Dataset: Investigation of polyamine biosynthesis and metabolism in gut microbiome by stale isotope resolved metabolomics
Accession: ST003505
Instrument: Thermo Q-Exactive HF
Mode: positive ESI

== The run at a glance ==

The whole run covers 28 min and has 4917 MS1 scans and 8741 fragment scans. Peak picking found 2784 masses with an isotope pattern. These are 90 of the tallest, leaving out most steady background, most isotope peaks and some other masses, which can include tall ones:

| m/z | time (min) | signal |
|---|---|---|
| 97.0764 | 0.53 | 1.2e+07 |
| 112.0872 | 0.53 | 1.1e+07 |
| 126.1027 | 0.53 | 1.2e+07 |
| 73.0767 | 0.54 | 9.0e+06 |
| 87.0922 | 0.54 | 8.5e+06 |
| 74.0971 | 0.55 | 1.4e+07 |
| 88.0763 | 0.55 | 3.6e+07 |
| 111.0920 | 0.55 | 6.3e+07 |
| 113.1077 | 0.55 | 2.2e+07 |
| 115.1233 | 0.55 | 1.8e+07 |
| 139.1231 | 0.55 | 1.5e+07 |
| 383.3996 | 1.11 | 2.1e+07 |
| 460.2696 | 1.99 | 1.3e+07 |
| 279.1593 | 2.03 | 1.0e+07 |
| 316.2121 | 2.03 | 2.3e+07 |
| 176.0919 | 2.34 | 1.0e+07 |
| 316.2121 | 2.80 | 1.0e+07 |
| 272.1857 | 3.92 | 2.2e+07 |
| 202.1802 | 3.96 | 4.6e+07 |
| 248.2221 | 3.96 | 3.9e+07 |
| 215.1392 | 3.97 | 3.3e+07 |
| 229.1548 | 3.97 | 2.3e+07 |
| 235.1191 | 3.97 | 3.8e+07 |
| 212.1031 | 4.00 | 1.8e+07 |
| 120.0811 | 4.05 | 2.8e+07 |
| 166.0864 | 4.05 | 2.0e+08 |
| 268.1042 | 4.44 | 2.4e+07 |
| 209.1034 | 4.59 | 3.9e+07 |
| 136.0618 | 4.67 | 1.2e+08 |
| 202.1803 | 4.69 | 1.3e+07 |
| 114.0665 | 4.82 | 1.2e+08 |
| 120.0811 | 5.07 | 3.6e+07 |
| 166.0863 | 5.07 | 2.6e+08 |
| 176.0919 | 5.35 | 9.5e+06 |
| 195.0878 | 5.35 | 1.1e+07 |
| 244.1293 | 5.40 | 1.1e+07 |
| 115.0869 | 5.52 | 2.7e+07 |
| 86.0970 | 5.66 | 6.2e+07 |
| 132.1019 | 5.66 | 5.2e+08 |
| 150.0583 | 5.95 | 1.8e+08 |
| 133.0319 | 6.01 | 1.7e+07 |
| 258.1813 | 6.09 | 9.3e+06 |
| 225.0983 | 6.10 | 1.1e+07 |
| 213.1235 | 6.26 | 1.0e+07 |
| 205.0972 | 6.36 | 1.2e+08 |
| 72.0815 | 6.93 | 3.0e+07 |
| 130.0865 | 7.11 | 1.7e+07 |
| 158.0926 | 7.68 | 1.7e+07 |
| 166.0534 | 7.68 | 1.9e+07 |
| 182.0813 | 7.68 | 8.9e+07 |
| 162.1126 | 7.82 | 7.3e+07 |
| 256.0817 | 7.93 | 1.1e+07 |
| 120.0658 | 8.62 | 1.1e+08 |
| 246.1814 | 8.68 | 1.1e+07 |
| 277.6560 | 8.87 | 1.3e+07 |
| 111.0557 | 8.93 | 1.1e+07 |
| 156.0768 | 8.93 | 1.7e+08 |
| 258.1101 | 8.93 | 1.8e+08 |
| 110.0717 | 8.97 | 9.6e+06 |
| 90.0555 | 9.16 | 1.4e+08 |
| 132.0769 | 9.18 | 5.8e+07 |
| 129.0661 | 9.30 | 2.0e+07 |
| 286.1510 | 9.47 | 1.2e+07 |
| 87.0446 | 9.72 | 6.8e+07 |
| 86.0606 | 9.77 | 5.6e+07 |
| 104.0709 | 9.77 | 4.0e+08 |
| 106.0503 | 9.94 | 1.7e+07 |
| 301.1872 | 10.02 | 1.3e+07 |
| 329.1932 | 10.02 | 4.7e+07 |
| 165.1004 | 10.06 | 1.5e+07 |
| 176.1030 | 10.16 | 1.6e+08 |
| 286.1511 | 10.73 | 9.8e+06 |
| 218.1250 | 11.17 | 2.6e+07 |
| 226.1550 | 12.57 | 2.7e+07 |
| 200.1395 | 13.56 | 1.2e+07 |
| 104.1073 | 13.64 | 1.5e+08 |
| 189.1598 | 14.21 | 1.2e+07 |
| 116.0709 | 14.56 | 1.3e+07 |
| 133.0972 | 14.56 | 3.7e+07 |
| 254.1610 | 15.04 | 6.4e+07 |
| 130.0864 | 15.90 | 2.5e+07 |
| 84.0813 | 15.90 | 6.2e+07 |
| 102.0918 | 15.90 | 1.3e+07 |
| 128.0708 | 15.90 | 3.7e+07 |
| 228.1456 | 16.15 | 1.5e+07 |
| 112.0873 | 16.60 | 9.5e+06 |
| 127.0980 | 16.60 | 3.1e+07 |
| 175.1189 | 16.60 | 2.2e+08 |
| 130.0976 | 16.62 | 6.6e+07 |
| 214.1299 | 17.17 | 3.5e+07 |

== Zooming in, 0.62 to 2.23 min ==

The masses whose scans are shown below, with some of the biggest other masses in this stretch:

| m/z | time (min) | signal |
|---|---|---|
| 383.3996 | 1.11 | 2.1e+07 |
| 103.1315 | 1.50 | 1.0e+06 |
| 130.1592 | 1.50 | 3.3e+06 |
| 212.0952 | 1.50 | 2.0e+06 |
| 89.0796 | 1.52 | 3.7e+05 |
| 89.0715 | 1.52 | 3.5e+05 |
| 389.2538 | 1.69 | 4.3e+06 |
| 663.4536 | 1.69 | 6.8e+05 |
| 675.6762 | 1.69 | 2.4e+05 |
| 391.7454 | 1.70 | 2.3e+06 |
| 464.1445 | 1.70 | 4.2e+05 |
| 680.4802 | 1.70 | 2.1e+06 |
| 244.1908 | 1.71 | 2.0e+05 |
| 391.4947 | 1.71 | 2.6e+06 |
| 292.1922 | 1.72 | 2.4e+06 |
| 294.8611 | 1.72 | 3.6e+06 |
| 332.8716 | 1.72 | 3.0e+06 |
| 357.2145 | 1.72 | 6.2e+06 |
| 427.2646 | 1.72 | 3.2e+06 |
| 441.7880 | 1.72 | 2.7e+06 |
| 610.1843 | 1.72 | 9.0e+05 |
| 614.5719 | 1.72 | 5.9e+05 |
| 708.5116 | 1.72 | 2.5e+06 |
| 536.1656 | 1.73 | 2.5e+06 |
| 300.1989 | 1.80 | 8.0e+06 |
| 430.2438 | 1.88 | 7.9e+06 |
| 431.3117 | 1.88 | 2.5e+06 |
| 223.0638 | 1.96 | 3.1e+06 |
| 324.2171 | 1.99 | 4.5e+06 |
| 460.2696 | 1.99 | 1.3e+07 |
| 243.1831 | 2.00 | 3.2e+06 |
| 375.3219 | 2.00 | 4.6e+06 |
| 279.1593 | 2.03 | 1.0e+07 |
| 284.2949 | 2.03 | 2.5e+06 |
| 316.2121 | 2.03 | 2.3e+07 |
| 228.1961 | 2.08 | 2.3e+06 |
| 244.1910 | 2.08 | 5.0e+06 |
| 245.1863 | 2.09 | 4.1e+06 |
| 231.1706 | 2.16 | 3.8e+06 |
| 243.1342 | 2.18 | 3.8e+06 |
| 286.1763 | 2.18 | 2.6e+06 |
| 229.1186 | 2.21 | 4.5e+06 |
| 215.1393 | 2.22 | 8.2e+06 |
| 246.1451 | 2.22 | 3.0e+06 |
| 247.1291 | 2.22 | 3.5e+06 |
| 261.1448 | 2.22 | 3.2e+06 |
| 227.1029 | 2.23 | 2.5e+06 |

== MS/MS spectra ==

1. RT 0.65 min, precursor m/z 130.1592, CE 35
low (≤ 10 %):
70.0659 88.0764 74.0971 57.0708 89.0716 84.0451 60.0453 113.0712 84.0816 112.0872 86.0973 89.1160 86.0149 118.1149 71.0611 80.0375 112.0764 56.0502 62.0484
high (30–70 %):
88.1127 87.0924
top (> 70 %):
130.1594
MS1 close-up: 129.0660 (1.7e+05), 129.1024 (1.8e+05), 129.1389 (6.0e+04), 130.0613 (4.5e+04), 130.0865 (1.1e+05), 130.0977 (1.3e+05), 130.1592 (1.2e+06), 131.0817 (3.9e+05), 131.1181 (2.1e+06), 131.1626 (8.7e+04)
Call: The ion is C8H20N+. Estimated probability 0.90. Class: Organonitrogen compounds. A better scan would help confirm this.
Assigned peaks: 130.1594 C8H20N+ precursor; 88.1127 C5H14N+ (C3H6 lost); 74.0971 C4H12N+ (C4H8 lost); 57.0708 C4H9+ (C4H11N lost)

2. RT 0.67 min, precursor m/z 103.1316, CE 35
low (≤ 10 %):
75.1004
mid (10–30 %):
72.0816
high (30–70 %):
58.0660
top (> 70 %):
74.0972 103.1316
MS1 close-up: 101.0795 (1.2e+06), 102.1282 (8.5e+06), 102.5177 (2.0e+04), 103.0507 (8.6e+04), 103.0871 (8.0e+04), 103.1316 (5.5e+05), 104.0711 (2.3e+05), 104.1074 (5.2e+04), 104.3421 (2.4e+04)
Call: [M+H]+ of C6H15N; best candidate, uncertain: Triethylamine, CCN(CC)CC. The selected precursor is its M+1 isotope peak. Estimated probability 0.66.

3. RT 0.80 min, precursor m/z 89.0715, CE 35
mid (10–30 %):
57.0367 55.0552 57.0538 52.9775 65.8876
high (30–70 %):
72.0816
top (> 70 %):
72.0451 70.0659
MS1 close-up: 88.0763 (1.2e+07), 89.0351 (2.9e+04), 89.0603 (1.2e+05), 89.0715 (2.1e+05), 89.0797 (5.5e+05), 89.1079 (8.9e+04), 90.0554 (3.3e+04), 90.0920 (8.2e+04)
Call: Neutral losses: NH3 to 72.0451. Low-mass fragments fit 72.0451 C3H6NO+. No formula scored well. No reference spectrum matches. The spectrum may be mixed.

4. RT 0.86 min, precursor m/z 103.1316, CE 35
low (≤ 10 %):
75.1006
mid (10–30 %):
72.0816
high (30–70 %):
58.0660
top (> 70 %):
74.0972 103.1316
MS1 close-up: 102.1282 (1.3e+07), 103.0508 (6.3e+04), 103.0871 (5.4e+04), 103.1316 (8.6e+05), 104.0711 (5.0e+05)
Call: [M+H]+ of C6H15N; best candidate, uncertain: Triethylamine, CCN(CC)CC. The selected precursor is its M+1 isotope peak. Estimated probability 0.67.

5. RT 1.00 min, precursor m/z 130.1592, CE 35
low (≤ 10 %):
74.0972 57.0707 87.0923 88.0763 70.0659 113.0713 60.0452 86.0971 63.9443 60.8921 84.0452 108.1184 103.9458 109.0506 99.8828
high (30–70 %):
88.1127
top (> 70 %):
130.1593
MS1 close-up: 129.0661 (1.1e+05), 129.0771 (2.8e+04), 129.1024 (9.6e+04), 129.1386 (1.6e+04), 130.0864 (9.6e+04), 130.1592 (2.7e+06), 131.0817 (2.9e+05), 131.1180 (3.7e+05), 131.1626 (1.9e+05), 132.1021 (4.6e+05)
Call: The ion is C8H20N+. Estimated probability 1.00.
Assigned peaks: 130.1593 C8H20N+ precursor; 88.1127 C5H14N+ (C3H6 lost); 74.0972 C4H12N+ (C4H8 lost); 57.0707 C4H9+ (C4H11N lost)

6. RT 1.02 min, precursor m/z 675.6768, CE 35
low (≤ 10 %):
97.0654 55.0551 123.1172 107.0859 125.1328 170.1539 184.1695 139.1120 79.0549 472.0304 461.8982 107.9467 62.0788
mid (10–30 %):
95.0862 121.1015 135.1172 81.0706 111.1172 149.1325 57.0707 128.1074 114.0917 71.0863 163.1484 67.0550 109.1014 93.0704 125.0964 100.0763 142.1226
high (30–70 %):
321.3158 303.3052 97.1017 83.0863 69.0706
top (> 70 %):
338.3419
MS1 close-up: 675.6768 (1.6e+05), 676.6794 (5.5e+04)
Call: The ion is C44H87N2O2+. Estimated probability 0.99.
Assigned peaks: 338.3419 C22H44NO+; 321.3158 C22H41O+; 303.3052 C22H39+; 184.1695 C11H22NO+; 170.1539 C10H20NO+; 163.1484 C12H19+; 149.1325 C11H17+; 142.1226 C8H16NO+; 139.1120 C9H15O+; 135.1172 C10H15+; 128.1074 C7H14NO+; 125.1328 C9H17+; 125.0964 C8H13O+; 123.1172 C9H15+; 121.1015 C9H13+; 114.0917 C6H12NO+; 111.1172 C8H15+; 109.1014 C8H13+; 107.0859 C8H11+; 100.0763 C5H10NO+; 97.1017 C7H13+; 97.0654 C6H9O+; 95.0862 C7H11+; 93.0704 C7H9+; 83.0863 C6H11+; 81.0706 C6H9+; 79.0549 C6H7+; 71.0863 C5H11+; 69.0706 C5H9+; 67.0550 C5H7+; 57.0707 C4H9+; 55.0551 C4H7+

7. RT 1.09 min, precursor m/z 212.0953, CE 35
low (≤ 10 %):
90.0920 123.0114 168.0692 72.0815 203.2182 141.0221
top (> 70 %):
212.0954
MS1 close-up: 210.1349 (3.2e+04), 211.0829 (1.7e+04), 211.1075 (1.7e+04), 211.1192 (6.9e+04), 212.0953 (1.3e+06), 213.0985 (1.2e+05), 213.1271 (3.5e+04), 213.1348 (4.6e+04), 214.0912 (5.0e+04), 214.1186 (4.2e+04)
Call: The ion is C7H18NO4S+. Estimated probability 1.00.
Assigned peaks: 212.0954 C7H18NO4S+ precursor; 168.0692 C5H14NO3S+ (C2H4O lost); 141.0221 C3H9O4S+ (C4H9N lost); 123.0114 C3H7O3S+ (C4H11NO lost); 90.0920 C4H12NO+; 72.0815 C4H10N+

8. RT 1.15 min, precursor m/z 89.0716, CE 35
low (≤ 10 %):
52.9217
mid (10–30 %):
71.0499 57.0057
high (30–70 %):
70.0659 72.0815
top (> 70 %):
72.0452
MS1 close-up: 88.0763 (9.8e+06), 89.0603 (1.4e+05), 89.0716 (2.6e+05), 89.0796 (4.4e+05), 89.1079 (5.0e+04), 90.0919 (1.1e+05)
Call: C3H9N2O+; most likely C3H8N2O as [M+H]+. No structure assigned. The spectrum may be mixed.

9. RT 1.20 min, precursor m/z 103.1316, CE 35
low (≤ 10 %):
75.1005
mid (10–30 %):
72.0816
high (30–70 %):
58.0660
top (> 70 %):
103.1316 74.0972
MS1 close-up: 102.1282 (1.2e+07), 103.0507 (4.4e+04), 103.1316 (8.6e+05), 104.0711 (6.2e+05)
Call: [M+H]+ of C6H15N; best candidate, uncertain: Triethylamine, CCN(CC)CC. The selected precursor is its M+1 isotope peak. Estimated probability 0.68.

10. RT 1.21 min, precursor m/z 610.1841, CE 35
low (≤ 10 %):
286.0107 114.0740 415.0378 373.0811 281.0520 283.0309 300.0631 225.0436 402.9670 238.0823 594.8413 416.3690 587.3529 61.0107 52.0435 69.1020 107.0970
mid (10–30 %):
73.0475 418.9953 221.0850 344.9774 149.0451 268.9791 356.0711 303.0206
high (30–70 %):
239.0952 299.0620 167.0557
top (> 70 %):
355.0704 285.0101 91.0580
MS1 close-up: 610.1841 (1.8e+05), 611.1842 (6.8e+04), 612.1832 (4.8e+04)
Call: Likely siloxane background ion. Estimated probability 0.95.

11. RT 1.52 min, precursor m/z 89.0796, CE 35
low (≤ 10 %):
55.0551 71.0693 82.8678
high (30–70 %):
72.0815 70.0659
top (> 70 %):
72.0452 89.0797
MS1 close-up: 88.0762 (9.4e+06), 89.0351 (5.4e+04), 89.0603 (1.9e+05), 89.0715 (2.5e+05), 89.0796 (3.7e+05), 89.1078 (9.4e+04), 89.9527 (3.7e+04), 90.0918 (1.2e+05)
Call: No formula scored well. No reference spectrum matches. The spectrum may be mixed.

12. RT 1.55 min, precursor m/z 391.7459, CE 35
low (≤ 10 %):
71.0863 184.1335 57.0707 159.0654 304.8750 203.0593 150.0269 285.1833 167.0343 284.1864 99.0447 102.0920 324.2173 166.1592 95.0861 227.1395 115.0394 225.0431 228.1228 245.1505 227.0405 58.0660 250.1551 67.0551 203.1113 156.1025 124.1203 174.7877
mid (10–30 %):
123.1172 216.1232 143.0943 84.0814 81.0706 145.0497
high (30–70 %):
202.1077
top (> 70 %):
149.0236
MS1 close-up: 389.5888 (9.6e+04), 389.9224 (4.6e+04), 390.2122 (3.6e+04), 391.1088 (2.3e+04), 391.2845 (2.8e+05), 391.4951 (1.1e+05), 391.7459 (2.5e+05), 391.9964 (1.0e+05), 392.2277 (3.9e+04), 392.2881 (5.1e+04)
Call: Low-mass fragments fit 123.1172 C9H15+, 84.0814 C5H10N+, 81.0706 C6H9+, 71.0863 C5H11+. No formula scored well. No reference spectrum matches. The spectrum may be mixed.

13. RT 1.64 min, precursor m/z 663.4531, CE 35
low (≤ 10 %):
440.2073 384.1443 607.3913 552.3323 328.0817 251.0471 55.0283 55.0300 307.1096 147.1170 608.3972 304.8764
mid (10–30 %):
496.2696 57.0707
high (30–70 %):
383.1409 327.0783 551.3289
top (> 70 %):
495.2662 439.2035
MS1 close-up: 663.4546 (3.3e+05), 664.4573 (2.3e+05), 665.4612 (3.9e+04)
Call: Likely Tris(2,4-di-tert-butylphenyl)phosphate, CC(C)(C)c1ccc(OP(=O)(Oc2ccc(C(C)(C)C)cc2C(C)(C)C)Oc2ccc(C(C)(C)C)cc2C(C)(C)C)c(C(C)(C)C)c1 or a close isomer (C42H63O4P, [M+H]+). Estimated probability 0.78.
Assigned peaks: 607.3913 C38H56O4P+ (C4H8 lost); 551.3289 C34H48O4P+; 495.2662 C30H40O4P+; 439.2035 C26H32O4P+; 383.1409 C22H24O4P+; 327.0783 C18H16O4P+; 57.0707 C4H9+
Ranked candidates for C42H63O4P [M+H]+: Tris(2,4-di-tert-butylphenyl)phosphate, CC(C)(C)c1ccc(OP(=O)(Oc2ccc(C(C)(C)C)cc2C(C)(C)C)Oc2ccc(C(C)(C)C)cc2C(C)(C)C)c(C(C)(C)C)c1: 0.30; tris(3,5-ditert-butylphenyl) phosphate, CC(C)(C)c1cc(OP(=O)(Oc2cc(C(C)(C)C)cc(C(C)(C)C)c2)Oc2cc(C(C)(C)C)cc(C(C)(C)C)c2)cc(C(C)(C)C)c1: 0.05; tris[2-(2,4,4-trimethylpentan-2-yl)phenyl] phosphate, CC(C)(C)CC(C)(C)c1ccccc1OP(=O)(Oc1ccccc1C(C)(C)CC(C)(C)C)Oc1ccccc1C(C)(C)CC(C)(C)C: 0.05; other: 0.60

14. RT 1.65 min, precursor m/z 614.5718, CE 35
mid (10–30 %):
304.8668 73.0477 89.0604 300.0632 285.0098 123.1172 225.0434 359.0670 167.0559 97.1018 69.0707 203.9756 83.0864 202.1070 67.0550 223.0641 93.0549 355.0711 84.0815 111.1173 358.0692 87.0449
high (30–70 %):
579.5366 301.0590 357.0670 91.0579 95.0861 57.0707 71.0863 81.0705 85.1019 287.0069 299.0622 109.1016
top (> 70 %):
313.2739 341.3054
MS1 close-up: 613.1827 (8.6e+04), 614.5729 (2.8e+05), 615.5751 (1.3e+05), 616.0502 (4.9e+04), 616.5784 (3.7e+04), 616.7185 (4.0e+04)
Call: Ion formula probably C37H76NO5+. Estimated probability 0.83.
Assigned peaks: 579.5366 C37H71O4+ (H2O + NH3 lost); 341.3054 C21H41O3+; 313.2739 C19H37O3+; 123.1172 C9H15+; 111.1173 C8H15+; 109.1016 C8H13+; 97.1018 C7H13+; 95.0861 C7H11+; 93.0549 C3H9O3+; 87.0449 C4H7O2+; 85.1019 C6H13+; 83.0864 C6H11+; 81.0705 C6H9+; 71.0863 C5H11+; 69.0707 C5H9+; 67.0550 C5H7+; 57.0707 C4H9+

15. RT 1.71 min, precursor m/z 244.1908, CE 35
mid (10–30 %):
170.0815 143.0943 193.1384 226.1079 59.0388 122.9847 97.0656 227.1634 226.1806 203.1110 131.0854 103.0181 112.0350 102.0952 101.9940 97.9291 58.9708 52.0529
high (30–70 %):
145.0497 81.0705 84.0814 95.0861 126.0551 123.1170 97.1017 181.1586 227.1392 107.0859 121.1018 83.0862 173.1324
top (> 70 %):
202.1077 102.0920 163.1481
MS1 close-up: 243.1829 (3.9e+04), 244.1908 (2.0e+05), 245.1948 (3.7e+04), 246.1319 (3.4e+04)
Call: The ion is C13H26NO3+. Estimated probability 0.98.
Assigned peaks: 226.1806 C13H24NO2+ (H2O lost); 181.1586 C12H21O+ (CH5NO2 lost); 173.1324 C13H17+; 163.1481 C12H19+; 131.0854 C10H11+; 123.1170 C9H15+; 121.1018 C9H13+; 107.0859 C8H11+; 97.1017 C7H13+; 97.0656 C6H9O+; 95.0861 C7H11+; 83.0862 C6H11+; 81.0705 C6H9+

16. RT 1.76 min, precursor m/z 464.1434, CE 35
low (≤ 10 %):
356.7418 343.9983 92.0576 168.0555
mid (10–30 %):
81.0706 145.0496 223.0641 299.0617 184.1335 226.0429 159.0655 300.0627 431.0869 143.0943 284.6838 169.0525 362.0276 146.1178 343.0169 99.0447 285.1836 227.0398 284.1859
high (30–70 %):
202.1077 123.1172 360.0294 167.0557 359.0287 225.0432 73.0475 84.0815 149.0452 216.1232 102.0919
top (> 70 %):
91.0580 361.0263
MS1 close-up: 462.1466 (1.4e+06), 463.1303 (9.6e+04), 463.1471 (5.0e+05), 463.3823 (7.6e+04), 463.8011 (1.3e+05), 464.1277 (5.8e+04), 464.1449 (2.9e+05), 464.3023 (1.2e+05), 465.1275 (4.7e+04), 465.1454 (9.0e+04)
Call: Low-mass fragments fit 149.0452 C5H9O5+, 146.1178 C7H16NO2+, 123.1172 C9H15+, 102.0919 C5H12NO+, 99.0447 C5H7O2+, 84.0815 C5H10N+, 81.0706 C6H9+. No formula scored well. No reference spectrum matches. The spectrum may be mixed.

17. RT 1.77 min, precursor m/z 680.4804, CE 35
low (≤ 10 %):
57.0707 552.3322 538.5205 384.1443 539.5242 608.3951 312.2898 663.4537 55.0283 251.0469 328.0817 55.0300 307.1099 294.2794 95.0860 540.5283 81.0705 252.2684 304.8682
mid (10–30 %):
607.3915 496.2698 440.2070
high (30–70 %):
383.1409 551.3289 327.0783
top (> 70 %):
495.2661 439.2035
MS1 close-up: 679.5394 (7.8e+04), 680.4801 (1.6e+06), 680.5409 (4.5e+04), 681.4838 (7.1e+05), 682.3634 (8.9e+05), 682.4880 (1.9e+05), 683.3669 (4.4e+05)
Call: Comes out with scan 13, and together they fit one molecule, C42H63O4P, as [M+H]+ there and [M+NH4]+ here. Likely Tris(2,4-di-tert-butylphenyl)phosphate, CC(C)(C)c1ccc(OP(=O)(Oc2ccc(C(C)(C)C)cc2C(C)(C)C)Oc2ccc(C(C)(C)C)cc2C(C)(C)C)c(C(C)(C)C)c1 (C42H63O4P, [M+NH4]+). Estimated probability 0.84. Class: Organic phosphoric acids and derivatives.
Assigned peaks: 607.3915 C38H56O4P+ (C4H11N lost); 551.3289 C34H48O4P+; 495.2661 C30H40O4P+; 439.2035 C26H32O4P+; 383.1409 C22H24O4P+; 327.0783 C18H16O4P+; 57.0707 C4H9+ (*C(C)(C)C)
Ranked candidates for C42H63O4P [M+NH4]+: Tris(2,4-di-tert-butylphenyl)phosphate, CC(C)(C)c1ccc(OP(=O)(Oc2ccc(C(C)(C)C)cc2C(C)(C)C)Oc2ccc(C(C)(C)C)cc2C(C)(C)C)c(C(C)(C)C)c1: 0.84; other: 0.16

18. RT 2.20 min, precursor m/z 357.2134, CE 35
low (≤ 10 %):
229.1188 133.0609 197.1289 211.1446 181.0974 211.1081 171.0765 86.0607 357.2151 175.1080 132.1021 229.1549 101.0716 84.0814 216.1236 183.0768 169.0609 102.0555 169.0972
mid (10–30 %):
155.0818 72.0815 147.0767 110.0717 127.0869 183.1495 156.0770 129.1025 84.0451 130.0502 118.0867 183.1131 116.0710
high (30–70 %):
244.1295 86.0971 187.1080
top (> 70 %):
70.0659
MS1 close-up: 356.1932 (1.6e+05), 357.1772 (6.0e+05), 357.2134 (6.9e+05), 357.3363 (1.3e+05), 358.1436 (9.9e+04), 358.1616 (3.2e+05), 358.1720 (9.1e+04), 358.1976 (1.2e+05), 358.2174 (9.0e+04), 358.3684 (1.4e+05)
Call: C16H29N4O5+; most likely C16H28N4O5 as [M+H]+. No structure assigned. Estimated probability 1.00.
Assigned peaks: 357.2151 C16H29N4O5+ precursor; 244.1295 C10H18N3O4+; 229.1549 C11H21N2O3+; 229.1188 C10H17N2O4+; 216.1236 C10H18NO4+; 211.1446 C11H19N2O2+; 211.1081 C10H15N2O3+; 197.1289 C10H17N2O2+; 187.1080 C8H15N2O3+; 183.1495 C10H19N2O+; 183.1131 C9H15N2O2+; 183.0768 C8H11N2O3+; 181.0974 C9H13N2O2+; 175.1080 C7H15N2O3+; 171.0765 C7H11N2O3+; 169.0972 C8H13N2O2+; 169.0609 C7H9N2O3+; 156.0770 C6H10N3O2+; 155.0818 C7H11N2O2+; 147.0767 C5H11N2O3+; 133.0609 C4H9N2O3+; 132.1021 C6H14NO2+; 130.0502 C5H8NO3+; 129.1025 C6H13N2O+; 127.0869 C6H11N2O+; 118.0867 C5H12NO2+; 116.0710 C5H10NO2+; 110.0717 C5H8N3+; 102.0555 C4H8NO2+; 101.0716 C4H9N2O+; 86.0971 C5H12N+; 86.0607 C4H8NO+; 84.0814 C5H10N+; 84.0451 C4H6NO+; 72.0815 C4H10N+; 70.0659 C4H8N+

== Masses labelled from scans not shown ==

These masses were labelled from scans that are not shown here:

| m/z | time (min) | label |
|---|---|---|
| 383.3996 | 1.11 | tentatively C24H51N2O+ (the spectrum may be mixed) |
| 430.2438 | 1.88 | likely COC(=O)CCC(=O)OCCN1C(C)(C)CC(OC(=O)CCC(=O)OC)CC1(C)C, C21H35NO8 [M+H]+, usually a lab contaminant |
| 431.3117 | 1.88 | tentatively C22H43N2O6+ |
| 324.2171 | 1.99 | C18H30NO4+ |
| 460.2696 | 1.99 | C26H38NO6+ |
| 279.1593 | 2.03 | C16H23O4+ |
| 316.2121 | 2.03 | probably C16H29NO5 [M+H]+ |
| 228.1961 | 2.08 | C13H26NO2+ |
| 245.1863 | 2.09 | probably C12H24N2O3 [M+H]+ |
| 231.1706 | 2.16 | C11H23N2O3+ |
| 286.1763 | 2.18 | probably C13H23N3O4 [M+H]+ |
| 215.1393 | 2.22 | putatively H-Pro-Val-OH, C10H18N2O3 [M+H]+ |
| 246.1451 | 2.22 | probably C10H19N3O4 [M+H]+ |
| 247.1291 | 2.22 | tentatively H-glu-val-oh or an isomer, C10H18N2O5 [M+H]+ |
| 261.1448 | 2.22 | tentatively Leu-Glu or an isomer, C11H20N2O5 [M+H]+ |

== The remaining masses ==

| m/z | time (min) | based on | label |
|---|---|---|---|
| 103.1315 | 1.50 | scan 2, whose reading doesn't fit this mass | no label |
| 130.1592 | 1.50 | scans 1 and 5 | probably C8H20N+ |
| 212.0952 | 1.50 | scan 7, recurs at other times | C7H18NO4S+ (perhaps background, or a peak's tail) |
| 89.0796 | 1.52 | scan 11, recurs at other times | no label (perhaps background, or a peak's tail) |
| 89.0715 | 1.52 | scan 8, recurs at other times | probably C3H8N2O [M+H]+ (the spectrum may be mixed) (perhaps background, or a peak's tail) |
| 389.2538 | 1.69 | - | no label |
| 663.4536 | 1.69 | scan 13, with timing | probably [M+H]+ of the molecule that gives 680.4802 (likely Tris(2,4-di-tert-butylphenyl)phosphate), usually a lab contaminant |
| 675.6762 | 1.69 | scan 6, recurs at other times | C44H87N2O2+ (perhaps background, or a peak's tail) |
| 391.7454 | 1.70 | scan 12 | no label |
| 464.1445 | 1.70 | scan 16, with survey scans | probably an isotope peak of 462.1466 |
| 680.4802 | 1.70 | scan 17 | likely Tris(2,4-di-tert-butylphenyl)phosphate, C42H63O4P [M+NH4]+, usually a lab contaminant |
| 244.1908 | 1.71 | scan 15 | C13H26NO3+ |
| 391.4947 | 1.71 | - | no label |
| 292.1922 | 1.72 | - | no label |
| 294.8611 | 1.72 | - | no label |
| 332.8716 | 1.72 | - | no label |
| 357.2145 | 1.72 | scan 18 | probably C16H28N4O5 [M+H]+ |
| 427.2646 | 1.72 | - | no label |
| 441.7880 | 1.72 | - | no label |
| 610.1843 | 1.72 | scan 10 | probably a siloxane background ion |
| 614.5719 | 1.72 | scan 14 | tentatively C37H76NO5+ |
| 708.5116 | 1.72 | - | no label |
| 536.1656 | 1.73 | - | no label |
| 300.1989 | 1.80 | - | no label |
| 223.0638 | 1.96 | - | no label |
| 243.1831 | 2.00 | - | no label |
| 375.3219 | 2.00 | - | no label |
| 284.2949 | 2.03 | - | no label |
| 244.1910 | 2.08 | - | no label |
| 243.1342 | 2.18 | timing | probably [M+H-H2O]+ of the molecule that gives 261.1448 (tentatively Leu-Glu or an isomer) |
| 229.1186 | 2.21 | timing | probably [M+H-H2O]+ of the molecule that gives 247.1291 (tentatively H-glu-val-oh or an isomer) |
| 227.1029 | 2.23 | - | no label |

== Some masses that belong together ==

- At 1.70 min, 2 masses probably come from one molecule, likely Tris(2,4-di-tert-butylphenyl)phosphate (C42H63O4P), usually a lab contaminant: 680.4802 [M+NH4]+ and 663.4536 [M+H]+.
- At 2.22 min, 2 masses probably come from one molecule, tentatively H-glu-val-oh or an isomer (C10H18N2O5): 247.1291 [M+H]+ and 229.1186 [M+H-H2O]+.
- At 2.22 min, 2 masses probably come from one molecule, tentatively Leu-Glu or an isomer (C11H20N2O5): 261.1448 [M+H]+ and 243.1342 [M+H-H2O]+.